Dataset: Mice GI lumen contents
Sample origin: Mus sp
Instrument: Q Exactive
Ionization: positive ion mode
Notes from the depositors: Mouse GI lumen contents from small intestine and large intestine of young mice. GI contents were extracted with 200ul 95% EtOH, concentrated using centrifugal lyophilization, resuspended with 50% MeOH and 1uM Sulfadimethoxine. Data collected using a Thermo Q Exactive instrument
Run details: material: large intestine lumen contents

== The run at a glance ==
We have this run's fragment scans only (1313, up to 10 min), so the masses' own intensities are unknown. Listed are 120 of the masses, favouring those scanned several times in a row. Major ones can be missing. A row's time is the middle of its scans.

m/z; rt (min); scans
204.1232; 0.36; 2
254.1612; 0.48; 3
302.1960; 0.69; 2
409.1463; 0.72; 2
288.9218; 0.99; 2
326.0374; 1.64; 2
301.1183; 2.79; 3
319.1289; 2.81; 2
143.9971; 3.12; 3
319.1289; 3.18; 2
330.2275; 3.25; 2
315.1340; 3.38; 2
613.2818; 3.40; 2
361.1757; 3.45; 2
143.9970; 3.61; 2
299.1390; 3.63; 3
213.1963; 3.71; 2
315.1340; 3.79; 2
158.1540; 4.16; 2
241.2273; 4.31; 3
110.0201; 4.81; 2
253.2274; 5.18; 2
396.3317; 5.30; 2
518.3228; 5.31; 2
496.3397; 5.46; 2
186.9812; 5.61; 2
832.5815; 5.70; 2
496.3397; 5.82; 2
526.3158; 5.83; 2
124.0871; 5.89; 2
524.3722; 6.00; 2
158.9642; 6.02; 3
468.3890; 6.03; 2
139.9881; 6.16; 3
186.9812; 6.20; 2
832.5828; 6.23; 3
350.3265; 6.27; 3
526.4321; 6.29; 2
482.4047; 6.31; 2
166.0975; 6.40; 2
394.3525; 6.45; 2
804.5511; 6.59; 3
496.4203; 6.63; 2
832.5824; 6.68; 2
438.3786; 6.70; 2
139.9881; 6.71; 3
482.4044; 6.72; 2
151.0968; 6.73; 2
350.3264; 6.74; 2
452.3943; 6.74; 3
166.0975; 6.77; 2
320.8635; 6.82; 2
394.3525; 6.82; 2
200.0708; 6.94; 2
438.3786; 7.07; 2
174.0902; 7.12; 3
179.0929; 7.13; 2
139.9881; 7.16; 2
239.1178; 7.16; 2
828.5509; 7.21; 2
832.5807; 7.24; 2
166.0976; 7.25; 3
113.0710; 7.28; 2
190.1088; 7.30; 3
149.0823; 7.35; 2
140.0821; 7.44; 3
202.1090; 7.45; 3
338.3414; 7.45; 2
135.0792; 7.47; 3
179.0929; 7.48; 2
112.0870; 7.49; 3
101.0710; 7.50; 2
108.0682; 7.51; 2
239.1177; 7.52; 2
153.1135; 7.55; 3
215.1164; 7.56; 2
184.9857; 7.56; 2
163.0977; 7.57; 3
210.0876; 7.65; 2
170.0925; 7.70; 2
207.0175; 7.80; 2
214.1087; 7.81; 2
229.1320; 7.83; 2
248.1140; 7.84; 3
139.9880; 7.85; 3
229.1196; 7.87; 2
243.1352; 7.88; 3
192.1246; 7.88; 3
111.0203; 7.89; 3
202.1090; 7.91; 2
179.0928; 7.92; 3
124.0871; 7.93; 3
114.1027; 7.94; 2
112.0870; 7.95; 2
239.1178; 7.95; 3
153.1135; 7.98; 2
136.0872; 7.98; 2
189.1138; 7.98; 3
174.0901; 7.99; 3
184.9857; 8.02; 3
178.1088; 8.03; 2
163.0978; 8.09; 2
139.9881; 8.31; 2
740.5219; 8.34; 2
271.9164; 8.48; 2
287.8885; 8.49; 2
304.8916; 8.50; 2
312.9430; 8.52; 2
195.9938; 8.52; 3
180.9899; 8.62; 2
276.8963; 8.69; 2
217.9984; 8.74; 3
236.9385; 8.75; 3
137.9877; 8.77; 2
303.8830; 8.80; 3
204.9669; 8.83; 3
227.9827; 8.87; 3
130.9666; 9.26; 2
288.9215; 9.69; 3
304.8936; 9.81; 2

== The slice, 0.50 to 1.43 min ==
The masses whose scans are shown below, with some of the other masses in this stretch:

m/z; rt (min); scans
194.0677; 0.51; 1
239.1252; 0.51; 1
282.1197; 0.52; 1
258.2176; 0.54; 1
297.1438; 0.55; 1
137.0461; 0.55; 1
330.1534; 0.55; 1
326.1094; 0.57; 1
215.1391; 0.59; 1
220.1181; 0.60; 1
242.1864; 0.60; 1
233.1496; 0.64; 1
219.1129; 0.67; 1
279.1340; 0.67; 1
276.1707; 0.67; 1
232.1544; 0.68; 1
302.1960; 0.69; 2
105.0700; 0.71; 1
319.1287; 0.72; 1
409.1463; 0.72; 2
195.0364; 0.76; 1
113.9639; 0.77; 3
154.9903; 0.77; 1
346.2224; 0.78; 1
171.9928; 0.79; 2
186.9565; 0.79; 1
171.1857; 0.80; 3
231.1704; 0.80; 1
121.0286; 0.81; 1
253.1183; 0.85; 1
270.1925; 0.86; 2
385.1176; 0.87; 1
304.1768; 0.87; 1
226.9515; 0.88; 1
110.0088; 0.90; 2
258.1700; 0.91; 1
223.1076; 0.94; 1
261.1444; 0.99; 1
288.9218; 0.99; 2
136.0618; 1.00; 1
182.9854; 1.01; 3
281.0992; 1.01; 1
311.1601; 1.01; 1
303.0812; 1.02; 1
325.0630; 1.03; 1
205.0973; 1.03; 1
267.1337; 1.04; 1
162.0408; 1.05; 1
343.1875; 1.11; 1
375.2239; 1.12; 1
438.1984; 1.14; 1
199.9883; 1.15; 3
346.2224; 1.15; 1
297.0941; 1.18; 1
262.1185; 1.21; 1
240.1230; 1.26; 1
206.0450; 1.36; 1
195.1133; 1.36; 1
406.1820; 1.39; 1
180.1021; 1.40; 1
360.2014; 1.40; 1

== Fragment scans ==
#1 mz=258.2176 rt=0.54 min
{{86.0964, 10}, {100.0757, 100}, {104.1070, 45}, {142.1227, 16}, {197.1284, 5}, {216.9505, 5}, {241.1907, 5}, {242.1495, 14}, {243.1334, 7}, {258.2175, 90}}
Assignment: Tentative composition C13H28N3O2+. This spectrum alone may not be enough to confirm it. Confidence 0.55.
Peaks: 86.0964 C5H12N+ | 100.0757 C5H10NO+ | 104.1070 C5H14NO+ | 142.1227 C8H16NO+ | 241.1907 C13H25N2O2+ (loss of NH3) | 258.2175 C13H28N3O2+ precursor
Structure candidates for C13H27N3O2 [M+H]+, most likely first: N-[4-[3-(propanoylamino)propylamino]butyl]propanamide, CCC(=O)NCCCCNCCCNC(=O)CC: 0.13 | other: 0.87

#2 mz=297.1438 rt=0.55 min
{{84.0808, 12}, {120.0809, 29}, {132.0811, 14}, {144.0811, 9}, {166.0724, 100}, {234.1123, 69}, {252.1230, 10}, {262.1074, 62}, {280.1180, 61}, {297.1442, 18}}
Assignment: Losses from the precursor: NH3 to 280.1180, H2O + NH3 to 262.1074, CH3NO to 252.1230. Small ions: 166.0724 C6H8N5O+, 144.0811 C10H10N+, 132.0811 C9H10N+, 120.0809 C8H10N+, 84.0808 C5H10N+. Often a marker: 120.0809 (phenylalanine immonium); isomers are possible.

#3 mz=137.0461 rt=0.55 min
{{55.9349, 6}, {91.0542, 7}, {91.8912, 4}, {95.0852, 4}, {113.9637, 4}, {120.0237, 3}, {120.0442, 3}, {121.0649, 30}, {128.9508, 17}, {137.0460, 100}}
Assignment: Tentative composition C5H5N4O+.

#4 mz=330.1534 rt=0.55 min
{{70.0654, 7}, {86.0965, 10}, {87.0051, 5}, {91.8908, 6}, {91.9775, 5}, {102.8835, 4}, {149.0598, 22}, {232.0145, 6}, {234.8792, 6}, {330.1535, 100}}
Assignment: Small ions: 86.0965 C5H12N+, 70.0654 C4H8N+. Often a marker: 86.0965 (leucine or isoleucine immonium), 70.0654 (proline immonium); isomers are possible.

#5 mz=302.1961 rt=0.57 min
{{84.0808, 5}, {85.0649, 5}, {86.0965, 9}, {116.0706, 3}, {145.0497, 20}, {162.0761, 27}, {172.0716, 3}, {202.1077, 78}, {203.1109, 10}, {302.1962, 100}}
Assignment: Likely CC1(C)CC(O)CC(C)(C)N1CCOC(=O)CCC(=O)O (C15H27NO5, [M+H]+). Confidence 0.70.
Peaks: 84.0808 C5H10N+ tetrahydropyridinium (piperidine type) | 85.0649 C5H9O+ | 86.0965 C5H12N+ | 116.0706 C5H10NO2+ | 145.0497 C6H9O4+ | 162.0761 C6H12NO4+ | 202.1077 C9H16NO4+ | 302.1962 C15H28NO5+ precursor
Structure candidates for C15H27NO5 [M+H]+, most likely first: CC1(C)CC(O)CC(C)(C)N1CCOC(=O)CCC(=O)O: 0.70 | other: 0.30

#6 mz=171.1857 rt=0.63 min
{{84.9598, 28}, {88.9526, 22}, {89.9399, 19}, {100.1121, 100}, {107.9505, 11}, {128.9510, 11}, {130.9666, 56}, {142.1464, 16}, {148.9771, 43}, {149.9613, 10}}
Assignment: Ion C10H23N2+, likely [M+H]+ of C10H22N2; structure open. Much of the strong signal is not assigned to this ion.

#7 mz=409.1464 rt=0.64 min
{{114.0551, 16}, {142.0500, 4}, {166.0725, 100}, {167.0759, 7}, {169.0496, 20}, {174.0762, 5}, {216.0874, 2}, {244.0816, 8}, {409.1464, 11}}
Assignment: Ranked ion formulas (unconfirmed): C16H21N6O7+, score 0.63. If right, neutral C16H20N6O7, [M+H]+. If C16H21N6O7+: fragment formulas: 244.0816 C10H14NO6+, 174.0762 C7H12NO4+, 169.0496 C8H9O4+, 166.0725 C6H8N5O+, 142.0500 C6H8NO3+, 114.0551 C5H8NO2+.

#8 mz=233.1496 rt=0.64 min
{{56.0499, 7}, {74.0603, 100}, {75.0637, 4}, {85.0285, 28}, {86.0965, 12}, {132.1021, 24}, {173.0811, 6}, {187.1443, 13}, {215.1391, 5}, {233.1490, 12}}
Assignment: Ion C10H21N2O4+, likely [M+H]+ of C10H20N2O4; structure open. Confidence 0.96. Class: Carboxylic acids and derivatives.
Peaks: 56.0499 C3H6N+ | 74.0603 C3H8NO+ | 85.0285 C4H5O2+ | 86.0965 C5H12N+ | 132.1021 C6H14NO2+ | 173.0811 C8H13O4+ (loss of C2H8N2) | 187.1443 C9H19N2O2+ (loss of CH2O2) | 215.1391 C10H19N2O3+ (loss of H2O) | 233.1490 C10H21N2O4+ precursor

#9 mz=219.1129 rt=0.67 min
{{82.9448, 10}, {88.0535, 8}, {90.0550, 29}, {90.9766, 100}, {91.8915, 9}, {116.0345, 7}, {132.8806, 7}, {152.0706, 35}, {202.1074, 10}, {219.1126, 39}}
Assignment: The ion is C12H15N2O2+. A better scan would help confirm this.

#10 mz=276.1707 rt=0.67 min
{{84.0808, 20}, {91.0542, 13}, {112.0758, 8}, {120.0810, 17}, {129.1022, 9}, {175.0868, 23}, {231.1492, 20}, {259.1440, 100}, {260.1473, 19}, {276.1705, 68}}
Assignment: The ion is C15H22N3O2+. Confidence 0.99. Class: Carboxylic acids and derivatives.
Peaks: 84.0808 C5H10N+ | 91.0542 C7H7+ | 112.0758 C6H10NO+ | 120.0810 C8H10N+ | 129.1022 C6H13N2O+ | 175.0868 C10H11N2O+ | 231.1492 C14H19N2O+ (loss of CH3NO) | 259.1440 C15H19N2O2+ (loss of NH3) | 276.1705 C15H22N3O2+ precursor
Structure candidates for C15H21N3O2 [M+H]+, most likely first: 3-(4-aminobutyl)-6-benzylpiperazine-2,5-dione, NCCCCC1NC(=O)C(Cc2ccccc2)NC1=O: 0.39 | other: 0.61

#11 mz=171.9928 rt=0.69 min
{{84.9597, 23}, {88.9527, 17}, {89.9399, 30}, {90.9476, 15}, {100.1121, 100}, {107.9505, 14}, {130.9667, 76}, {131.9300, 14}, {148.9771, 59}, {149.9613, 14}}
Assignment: Reads as inorganic or metal-containing ion. Confidence 0.80.

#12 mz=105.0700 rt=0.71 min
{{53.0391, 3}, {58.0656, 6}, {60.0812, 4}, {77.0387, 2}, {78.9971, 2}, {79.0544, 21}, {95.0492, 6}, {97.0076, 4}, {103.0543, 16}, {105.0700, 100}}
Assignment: The ion is C8H9+. A better scan would help confirm this.

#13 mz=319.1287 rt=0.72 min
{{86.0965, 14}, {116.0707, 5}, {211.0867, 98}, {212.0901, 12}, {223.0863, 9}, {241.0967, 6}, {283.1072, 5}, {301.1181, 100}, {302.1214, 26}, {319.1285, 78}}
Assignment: Ion C16H19N2O5+, likely [M+H]+ of C16H18N2O5; structure open. Confidence 0.79.
Peaks: 86.0965 C5H12N+ | 116.0707 C5H10NO2+ | 211.0867 C13H11N2O+ | 223.0863 C14H11N2O+ | 241.0967 C14H13N2O2+ (loss of C2H6O3) | 283.1072 C16H15N2O3+ (loss of 2 H2O) | 301.1181 C16H17N2O4+ (loss of H2O) | 319.1285 C16H19N2O5+ precursor
Structure candidates for C16H18N2O5 [M+H]+, most likely first: 1-(9H-pyrido[3,4-b]indol-1-yl)pentane-1,2,3,4,5-pentol, OCC(O)C(O)C(O)C(O)c1nccc2c1[nH]c1ccccc12 (in silico): 0.11 | OCc1cc2c([nH]c3ccccc32)c(C(O)C(O)C(O)CO)n1: 0.06 | 1-(1H-perimidin-2-yl)pentane-1,2,3,4,5-pentol, OCC(O)C(O)C(O)C(O)C1=Nc2cccc3cccc(c23)N1: 0.04 | other: 0.79

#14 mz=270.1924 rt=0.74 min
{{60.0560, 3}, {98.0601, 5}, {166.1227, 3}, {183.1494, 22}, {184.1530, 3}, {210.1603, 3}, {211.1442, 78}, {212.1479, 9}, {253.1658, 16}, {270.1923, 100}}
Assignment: Tentatively cyclo(L-Leu-Arg), CC(C)CC1NC(=O)C(CCCNC(=N)N)NC1=O or a related isomer (C12H23N5O2, [M+H]+). Confidence 0.51. Class: Carboxylic acids and derivatives.
Peaks: 98.0601 C5H8NO+ | 183.1494 C10H19N2O+ (loss of C2H5N3O) | 211.1442 C11H19N2O2+ (loss of CH5N3) | 253.1658 C12H21N4O2+ (loss of NH3) | 270.1923 C12H24N5O2+ precursor
Structure candidates for C12H23N5O2 [M+H]+, most likely first: cyclo(L-Leu-Arg), CC(C)CC1NC(=O)C(CCCNC(=N)N)NC1=O: 0.36 | CCC(C)C1NC(=O)C(CCCNC(=N)N)NC1=O (in silico): 0.08 | other: 0.56

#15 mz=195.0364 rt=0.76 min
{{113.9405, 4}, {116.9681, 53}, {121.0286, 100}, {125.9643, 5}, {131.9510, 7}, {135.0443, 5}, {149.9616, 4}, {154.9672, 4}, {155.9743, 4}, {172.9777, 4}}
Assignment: Reads as inorganic or metal-containing ion. Confidence 0.80.

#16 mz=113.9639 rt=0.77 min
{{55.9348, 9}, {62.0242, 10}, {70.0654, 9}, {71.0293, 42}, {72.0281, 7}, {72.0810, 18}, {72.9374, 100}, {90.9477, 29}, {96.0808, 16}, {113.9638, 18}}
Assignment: Likely iron adduct ion: FeC2H4NO+. Confidence 0.97.

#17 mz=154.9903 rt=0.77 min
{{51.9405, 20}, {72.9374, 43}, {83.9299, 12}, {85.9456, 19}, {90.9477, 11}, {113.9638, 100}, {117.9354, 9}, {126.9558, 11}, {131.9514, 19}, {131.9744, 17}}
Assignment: Reads as inorganic or metal-containing ion. Confidence 0.80.

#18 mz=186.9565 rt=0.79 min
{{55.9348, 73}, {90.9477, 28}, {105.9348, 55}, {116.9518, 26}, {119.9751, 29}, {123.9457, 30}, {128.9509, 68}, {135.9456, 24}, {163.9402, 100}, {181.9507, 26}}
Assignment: Reads as inorganic or metal-containing ion. Confidence 0.80.

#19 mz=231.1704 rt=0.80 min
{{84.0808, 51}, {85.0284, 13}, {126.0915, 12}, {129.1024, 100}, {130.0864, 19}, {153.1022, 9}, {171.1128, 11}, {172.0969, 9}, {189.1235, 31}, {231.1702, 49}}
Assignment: Ion C11H23N2O3+, likely [M+H]+ of C11H22N2O3; structure open. Confidence 0.97. Class: Carboxylic acids and derivatives.
Peaks: 84.0808 C5H10N+ | 85.0284 C4H5O2+ | 126.0915 C7H12NO+ | 129.1024 C6H13N2O+ | 130.0864 C6H12NO2+ | 153.1022 C8H13N2O+ | 171.1128 C8H15N2O2+ (loss of C3H8O) | 172.0969 C8H14NO3+ (loss of C3H9N) | 189.1235 C8H17N2O3+ (loss of C3H6) | 231.1702 C11H23N2O3+ precursor
Structure candidates for C11H22N2O3 [M+H]+, most likely first: 2-acetamido-6-(propan-2-ylamino)hexanoic acid, CC(=O)NC(CCCCNC(C)C)C(=O)O: 0.18 | propan-2-yl (2S)-2-acetamido-6-aminohexanoate, CC(=O)NC(CCCCN)C(=O)OC(C)C: 0.10 | 6-amino-2-(3-methylbutanoylamino)hexanoic acid, CC(C)CC(=O)NC(CCCCN)C(=O)O: 0.07 | other: 0.65

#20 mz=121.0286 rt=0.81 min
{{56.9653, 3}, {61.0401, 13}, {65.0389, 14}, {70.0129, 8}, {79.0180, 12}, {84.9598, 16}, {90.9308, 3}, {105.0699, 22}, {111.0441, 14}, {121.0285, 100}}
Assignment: The ion is C7H5O2+. A better scan would help confirm this.

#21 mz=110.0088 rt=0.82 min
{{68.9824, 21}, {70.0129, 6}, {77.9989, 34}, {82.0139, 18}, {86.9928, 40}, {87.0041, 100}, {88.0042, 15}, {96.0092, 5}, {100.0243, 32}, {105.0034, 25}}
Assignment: Likely magnesium adduct ion: MgC3H4NO2+. Confidence 0.96.

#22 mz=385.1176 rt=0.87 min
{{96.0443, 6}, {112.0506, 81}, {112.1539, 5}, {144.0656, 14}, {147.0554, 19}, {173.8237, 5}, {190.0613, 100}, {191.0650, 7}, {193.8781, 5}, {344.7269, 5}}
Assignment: Tentatively S-N6-succinyladenosine, O=C(O)CC(Nc1ncnc2c1ncn2C1OC(CO)C(O)C1O)C(=O)O (C14H17N5O8, [M+H]+). What was isolated is the M+1 isotope of that ion. Confidence 0.54.

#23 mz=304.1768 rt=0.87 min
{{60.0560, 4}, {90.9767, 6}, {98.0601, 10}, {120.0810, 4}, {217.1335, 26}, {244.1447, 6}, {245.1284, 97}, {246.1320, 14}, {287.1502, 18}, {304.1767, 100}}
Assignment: [M+H]+ of C15H21N5O2; probably N=C(N)NCCCC1NC(=O)C(Cc2ccccc2)NC1=O or a near isomer. Confidence 0.76. Class: Carboxylic acids and derivatives.
Peaks: 98.0601 C5H8NO+ | 120.0810 C8H10N+ | 217.1335 C13H17N2O+ (loss of C2H5N3O) | 244.1447 C14H18N3O+ (loss of CH4N2O) | 245.1284 C14H17N2O2+ (loss of CH5N3) | 287.1502 C15H19N4O2+ (loss of NH3) | 304.1767 C15H22N5O2+ precursor

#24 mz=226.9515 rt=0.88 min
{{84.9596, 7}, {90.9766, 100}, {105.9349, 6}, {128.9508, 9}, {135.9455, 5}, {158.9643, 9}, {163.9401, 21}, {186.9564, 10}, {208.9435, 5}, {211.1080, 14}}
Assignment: Reads as salt cluster ion. Confidence 0.80.

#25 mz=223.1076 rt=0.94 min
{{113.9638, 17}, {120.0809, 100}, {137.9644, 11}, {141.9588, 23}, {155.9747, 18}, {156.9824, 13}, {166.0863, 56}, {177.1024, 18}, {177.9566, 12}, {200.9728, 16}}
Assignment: [M+H]+ of C11H14N2O3; probably Glycyl-phenylalanine, NCC(=O)NC(Cc1ccccc1)C(=O)O or a near isomer. Confidence 0.87.
Peaks: 120.0809 C8H10N+ | 166.0863 C9H12NO2+ (loss of C2H3NO) | 177.1024 C10H13N2O+ (loss of CH2O2)

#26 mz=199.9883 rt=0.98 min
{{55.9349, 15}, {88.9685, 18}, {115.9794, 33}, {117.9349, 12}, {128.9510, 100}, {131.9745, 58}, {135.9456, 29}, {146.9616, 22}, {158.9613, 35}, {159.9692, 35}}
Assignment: Reads as inorganic or metal-containing ion. Confidence 0.80.

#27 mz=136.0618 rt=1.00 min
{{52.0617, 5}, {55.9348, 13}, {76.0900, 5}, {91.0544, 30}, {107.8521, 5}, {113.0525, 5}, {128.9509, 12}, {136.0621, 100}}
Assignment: Tentative composition C5H6N5+.

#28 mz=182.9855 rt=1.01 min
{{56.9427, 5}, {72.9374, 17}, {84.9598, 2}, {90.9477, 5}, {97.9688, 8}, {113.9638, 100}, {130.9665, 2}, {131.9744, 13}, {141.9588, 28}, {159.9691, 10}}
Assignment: Reads as inorganic or metal-containing ion. Confidence 0.80.

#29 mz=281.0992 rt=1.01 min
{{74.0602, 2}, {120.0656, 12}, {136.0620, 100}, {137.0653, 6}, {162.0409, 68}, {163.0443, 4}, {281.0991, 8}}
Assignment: Tentatively 3-hydroxy-2-(7H-purin-6-ylcarbamoylamino)butanoic acid, CC(O)C(NC(=O)Nc1ncnc2nc[nH]c12)C(=O)O (C10H12N6O4, [M+H]+). Confidence 0.56.
Peaks: 120.0656 C4H10NO3+ | 136.0620 C5H6N5+ | 162.0409 C6H4N5O+ | 281.0991 C10H13N6O4+ precursor
Structure candidates for C10H12N6O4 [M+H]+, most likely first: 3-hydroxy-2-(7H-purin-6-ylcarbamoylamino)butanoic acid, CC(O)C(NC(=O)Nc1ncnc2nc[nH]c12)C(=O)O: 0.56 | other: 0.44

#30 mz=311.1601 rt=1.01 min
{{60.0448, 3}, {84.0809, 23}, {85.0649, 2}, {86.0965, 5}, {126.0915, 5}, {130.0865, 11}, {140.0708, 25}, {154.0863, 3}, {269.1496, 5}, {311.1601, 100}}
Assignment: Ion C15H23N2O5+, likely [M+H]+ of C15H22N2O5; structure open. Confidence 0.98. Class: Carboxylic acids and derivatives.
Peaks: 60.0448 C2H6NO+ | 84.0809 C5H10N+ | 85.0649 C5H9O+ | 86.0965 C5H12N+ | 126.0915 C7H12NO+ | 130.0865 C6H12NO2+ | 140.0708 C7H10NO2+ | 154.0863 C8H12NO2+ | 269.1496 C13H21N2O4+ (loss of C2H2O) | 311.1601 C15H23N2O5+ precursor
Structure candidates for C15H22N2O5 [M+H]+, most likely first: COc1cn(CCCCC(NC(C)=O)C(=O)O)c(C)cc1=O (in silico): 0.07 | CCc1c(O)c(=O)ccn1CCCCC(NC(C)=O)C(=O)O (in silico): 0.03 | other: 0.90

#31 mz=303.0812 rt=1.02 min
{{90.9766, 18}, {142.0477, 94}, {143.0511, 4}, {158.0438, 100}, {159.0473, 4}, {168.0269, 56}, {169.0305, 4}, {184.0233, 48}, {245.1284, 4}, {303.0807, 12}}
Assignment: Comes out with scan 29, and the two masses fit one molecule, C10H12N6O4, as [M+H]+ there and [M+Na]+ here. That would make the ion C10H12N6NaO4+.
Peaks: 142.0477 C4H9NNaO3+ | 158.0438 C5H5N5Na+ | 168.0269 C5H7NNaO4+ | 303.0807 C10H12N6NaO4+ precursor
Structure candidates for C10H12N6O4 [M+Na]+, most likely first: 3-hydroxy-2-(7H-purin-6-ylcarbamoylamino)butanoic acid, CC(O)C(NC(=O)Nc1ncnc2nc[nH]c12)C(=O)O: 0.29 | 5-(6-aminopurin-9-yl)-3,4-dihydroxyoxolane-2-carboxamide, NC(=O)C1OC(n2cnc3c(N)ncnc32)C(O)C1O: 0.19 | Nc1ncnc2c1ncn2C1OC(C=NO)C(O)C1O: 0.04 | other: 0.48

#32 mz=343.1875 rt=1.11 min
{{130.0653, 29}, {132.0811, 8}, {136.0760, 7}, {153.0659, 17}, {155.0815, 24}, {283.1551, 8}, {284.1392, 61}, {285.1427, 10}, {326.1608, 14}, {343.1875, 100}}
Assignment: Tentatively NC(N)=NCCCC1NC(=O)C(Cc2c[nH]c3ccccc23)NC1=O or a related isomer (C17H22N6O2, [M+H]+). Confidence 0.54. Class: Indoles and derivatives.
Peaks: 130.0653 C9H8N+ | 132.0811 C9H10N+ | 136.0760 C8H10NO+ | 153.0659 C7H9N2O2+ | 155.0815 C7H11N2O2+ | 283.1551 C16H19N4O+ (loss of CH4N2O) | 284.1392 C16H18N3O2+ (loss of CH5N3) | 326.1608 C17H20N5O2+ (loss of NH3) | 343.1875 C17H23N6O2+ precursor

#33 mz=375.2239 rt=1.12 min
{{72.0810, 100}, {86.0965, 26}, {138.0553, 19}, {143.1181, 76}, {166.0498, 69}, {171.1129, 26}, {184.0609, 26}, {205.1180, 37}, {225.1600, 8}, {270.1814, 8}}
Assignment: Tentative composition C16H31N4O6+. Confidence 0.81.
Peaks: 72.0810 C4H10N+ | 86.0965 C5H12N+ | 138.0553 C7H8NO2+ | 143.1181 C7H15N2O+ | 166.0498 C8H8NO3+ | 171.1129 C8H15N2O2+ | 184.0609 C8H10NO4+ | 205.1180 C8H17N2O4+ | 225.1600 C12H21N2O2+ | 270.1814 C13H24N3O3+

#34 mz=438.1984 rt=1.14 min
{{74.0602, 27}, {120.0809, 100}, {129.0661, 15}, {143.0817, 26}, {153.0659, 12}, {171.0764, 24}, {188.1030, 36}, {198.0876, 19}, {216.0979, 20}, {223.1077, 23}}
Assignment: Ion C19H28N5O7+, likely [M+H]+ of C19H27N5O7; structure open. Confidence 0.98. Class: Polypeptides.
Peaks: 74.0602 C3H8NO+ | 120.0809 C8H10N+ | 129.0661 C5H9N2O2+ | 143.0817 C6H11N2O2+ | 153.0659 C7H9N2O2+ | 171.0764 C7H11N2O3+ | 188.1030 C7H14N3O3+ | 198.0876 C8H12N3O3+ | 216.0979 C8H14N3O4+ | 223.1077 C11H15N2O3+
Structure candidates for C19H27N5O7 [M+H]+, most likely first: CC(O)C(NC(=O)C(N)CC(N)=O)C(=O)NC(Cc1ccccc1)C(=O)NCC(=O)O (in silico): 0.18 | other: 0.82

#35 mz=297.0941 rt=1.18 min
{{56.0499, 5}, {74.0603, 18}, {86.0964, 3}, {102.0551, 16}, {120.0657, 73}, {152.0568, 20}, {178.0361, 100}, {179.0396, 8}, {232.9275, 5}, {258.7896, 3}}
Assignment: Small ions: 120.0657 C4H10NO3+, 102.0551 C4H8NO2+, 74.0603 C3H8NO+, 56.0499 C3H6N+.

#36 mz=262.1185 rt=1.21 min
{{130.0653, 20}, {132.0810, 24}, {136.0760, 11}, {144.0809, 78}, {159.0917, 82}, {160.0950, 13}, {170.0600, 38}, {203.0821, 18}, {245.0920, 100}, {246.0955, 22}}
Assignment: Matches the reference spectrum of Trp-gly. Formula C13H15N3O3, ion [M+H]+, structure NC(Cc1c[nH]c2ccccc12)C(=O)NCC(=O)O.
Peaks: 130.0653 C9H8N+ indolylmethyl (quinolinium) | 132.0810 C9H10N+ | 144.0809 C10H10N+ | 159.0917 C10H11N2+ tryptophan immonium | 170.0600 C11H8NO+ (loss of C2H8N2O2) | 203.0821 C11H11N2O2+ (loss of C2H5NO) | 245.0920 C13H13N2O3+ (loss of NH3)

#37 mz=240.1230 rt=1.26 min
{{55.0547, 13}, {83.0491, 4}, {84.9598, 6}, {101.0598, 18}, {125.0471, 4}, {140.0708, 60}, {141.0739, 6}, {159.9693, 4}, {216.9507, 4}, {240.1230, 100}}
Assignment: The ion is C12H18NO4+. Confidence 0.99.
Peaks: 55.0547 C4H7+ | 83.0491 C5H7O+ | 101.0598 C5H9O2+ | 140.0708 C7H10NO2+ | 240.1230 C12H18NO4+ precursor
Structure candidates for C12H17NO4 [M+H]+, most likely first: CCc1c(O)c(=O)ccn1CCCCC(=O)O (in silico): 0.17 | other: 0.83

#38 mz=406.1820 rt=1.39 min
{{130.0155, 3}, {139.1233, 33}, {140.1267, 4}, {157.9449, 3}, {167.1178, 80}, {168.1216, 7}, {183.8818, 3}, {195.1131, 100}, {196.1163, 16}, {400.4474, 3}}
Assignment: Small ions: 167.1178 C9H15N2O+, 139.1233 C8H15N2+.

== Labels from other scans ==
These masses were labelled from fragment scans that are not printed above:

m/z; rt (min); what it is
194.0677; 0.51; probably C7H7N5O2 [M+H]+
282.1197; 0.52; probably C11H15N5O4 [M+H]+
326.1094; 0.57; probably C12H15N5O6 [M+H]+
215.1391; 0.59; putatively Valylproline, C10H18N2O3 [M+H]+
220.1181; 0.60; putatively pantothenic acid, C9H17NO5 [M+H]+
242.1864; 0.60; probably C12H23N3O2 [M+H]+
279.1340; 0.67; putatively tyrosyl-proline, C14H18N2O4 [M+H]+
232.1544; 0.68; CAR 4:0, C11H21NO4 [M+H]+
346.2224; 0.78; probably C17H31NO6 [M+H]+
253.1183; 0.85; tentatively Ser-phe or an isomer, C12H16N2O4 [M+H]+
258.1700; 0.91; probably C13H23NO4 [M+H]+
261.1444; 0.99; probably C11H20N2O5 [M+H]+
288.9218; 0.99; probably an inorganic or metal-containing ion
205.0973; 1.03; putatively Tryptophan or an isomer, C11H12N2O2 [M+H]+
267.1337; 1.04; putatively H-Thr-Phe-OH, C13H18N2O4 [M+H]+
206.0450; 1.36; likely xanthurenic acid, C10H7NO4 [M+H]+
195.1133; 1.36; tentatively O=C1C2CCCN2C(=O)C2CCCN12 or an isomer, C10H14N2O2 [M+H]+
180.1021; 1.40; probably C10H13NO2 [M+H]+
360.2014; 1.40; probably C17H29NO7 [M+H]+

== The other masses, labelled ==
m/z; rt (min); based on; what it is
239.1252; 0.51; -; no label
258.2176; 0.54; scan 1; tentatively C13H28N3O2+
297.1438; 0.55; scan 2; no label
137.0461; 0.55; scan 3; tentatively C5H5N4O+
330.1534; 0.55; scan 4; no label
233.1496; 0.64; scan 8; probably C10H20N2O4 [M+H]+
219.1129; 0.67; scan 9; probably C12H15N2O2+
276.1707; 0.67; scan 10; C15H22N3O2+
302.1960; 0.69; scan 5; likely CC1(C)CC(O)CC(C)(C)N1CCOC(=O)CCC(=O)O, C15H27NO5 [M+H]+, usually a lab contaminant
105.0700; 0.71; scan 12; probably C8H9+
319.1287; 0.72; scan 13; probably C16H18N2O5 [M+H]+
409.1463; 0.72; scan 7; no label
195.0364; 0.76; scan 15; probably an inorganic or metal-containing ion
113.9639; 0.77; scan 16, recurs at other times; probably an iron adduct ion (perhaps background, or a peak's tail)
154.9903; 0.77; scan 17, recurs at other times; probably an inorganic or metal-containing ion (perhaps background, or a peak's tail)
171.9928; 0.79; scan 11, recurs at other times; probably an inorganic or metal-containing ion (perhaps background, or a peak's tail)
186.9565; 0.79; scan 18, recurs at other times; probably an inorganic or metal-containing ion (perhaps background, or a peak's tail)
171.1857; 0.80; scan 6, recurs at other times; probably C10H22N2 [M+H]+ (the spectrum may be mixed) (perhaps background, or a peak's tail)
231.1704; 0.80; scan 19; probably C11H22N2O3 [M+H]+
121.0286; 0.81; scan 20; probably C7H5O2+
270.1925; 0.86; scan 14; tentatively cyclo(L-Leu-Arg) or an isomer, C12H23N5O2 [M+H]+
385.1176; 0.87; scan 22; perhaps an isotope peak of C14H18N5O8+
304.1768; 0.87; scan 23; likely N=C(N)NCCCC1NC(=O)C(Cc2ccccc2)NC1=O or an isomer, C15H21N5O2 [M+H]+
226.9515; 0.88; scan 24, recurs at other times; probably a salt cluster ion (perhaps background, or a peak's tail)
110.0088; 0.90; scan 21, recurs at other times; probably a magnesium adduct ion (perhaps background, or a peak's tail)
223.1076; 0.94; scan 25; likely Glycyl-phenylalanine or an isomer, C11H14N2O3 [M+H]+
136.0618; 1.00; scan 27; tentatively C5H6N5+
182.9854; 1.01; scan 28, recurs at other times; probably an inorganic or metal-containing ion (perhaps background, or a peak's tail)
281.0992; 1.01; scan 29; tentatively 3-hydroxy-2-(7H-purin-6-ylcarbamoylamino)butanoic acid, C10H12N6O4 [M+H]+
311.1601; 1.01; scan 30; probably C15H22N2O5 [M+H]+
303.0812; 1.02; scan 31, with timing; probably [M+Na]+ of the molecule that gives 281.0992 (C10H12N6O4)
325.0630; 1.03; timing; probably [M+2Na-H]+ of the molecule that gives 281.0992 (C10H12N6O4)
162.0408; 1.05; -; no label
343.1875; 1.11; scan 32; tentatively NC(N)=NCCCC1NC(=O)C(Cc2c[nH]c3ccccc23)NC1=O or an isomer, C17H22N6O2 [M+H]+
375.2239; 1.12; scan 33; tentatively C16H31N4O6+
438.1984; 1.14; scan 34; probably C19H27N5O7 [M+H]+
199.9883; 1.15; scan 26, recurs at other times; probably an inorganic or metal-containing ion (perhaps background, or a peak's tail)
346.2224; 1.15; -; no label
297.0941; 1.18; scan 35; no label
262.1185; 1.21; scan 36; putatively Trp-gly, C13H15N3O3 [M+H]+
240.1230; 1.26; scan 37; C12H18NO4+
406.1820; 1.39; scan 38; no label

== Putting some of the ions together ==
- At 1.01 min, 3 masses probably come from one molecule, tentatively 3-hydroxy-2-(7H-purin-6-ylcarbamoylamino)butanoic acid (C10H12N6O4): 281.0992 [M+H]+, 303.0812 [M+Na]+ and 325.0630 [M+2Na-H]+.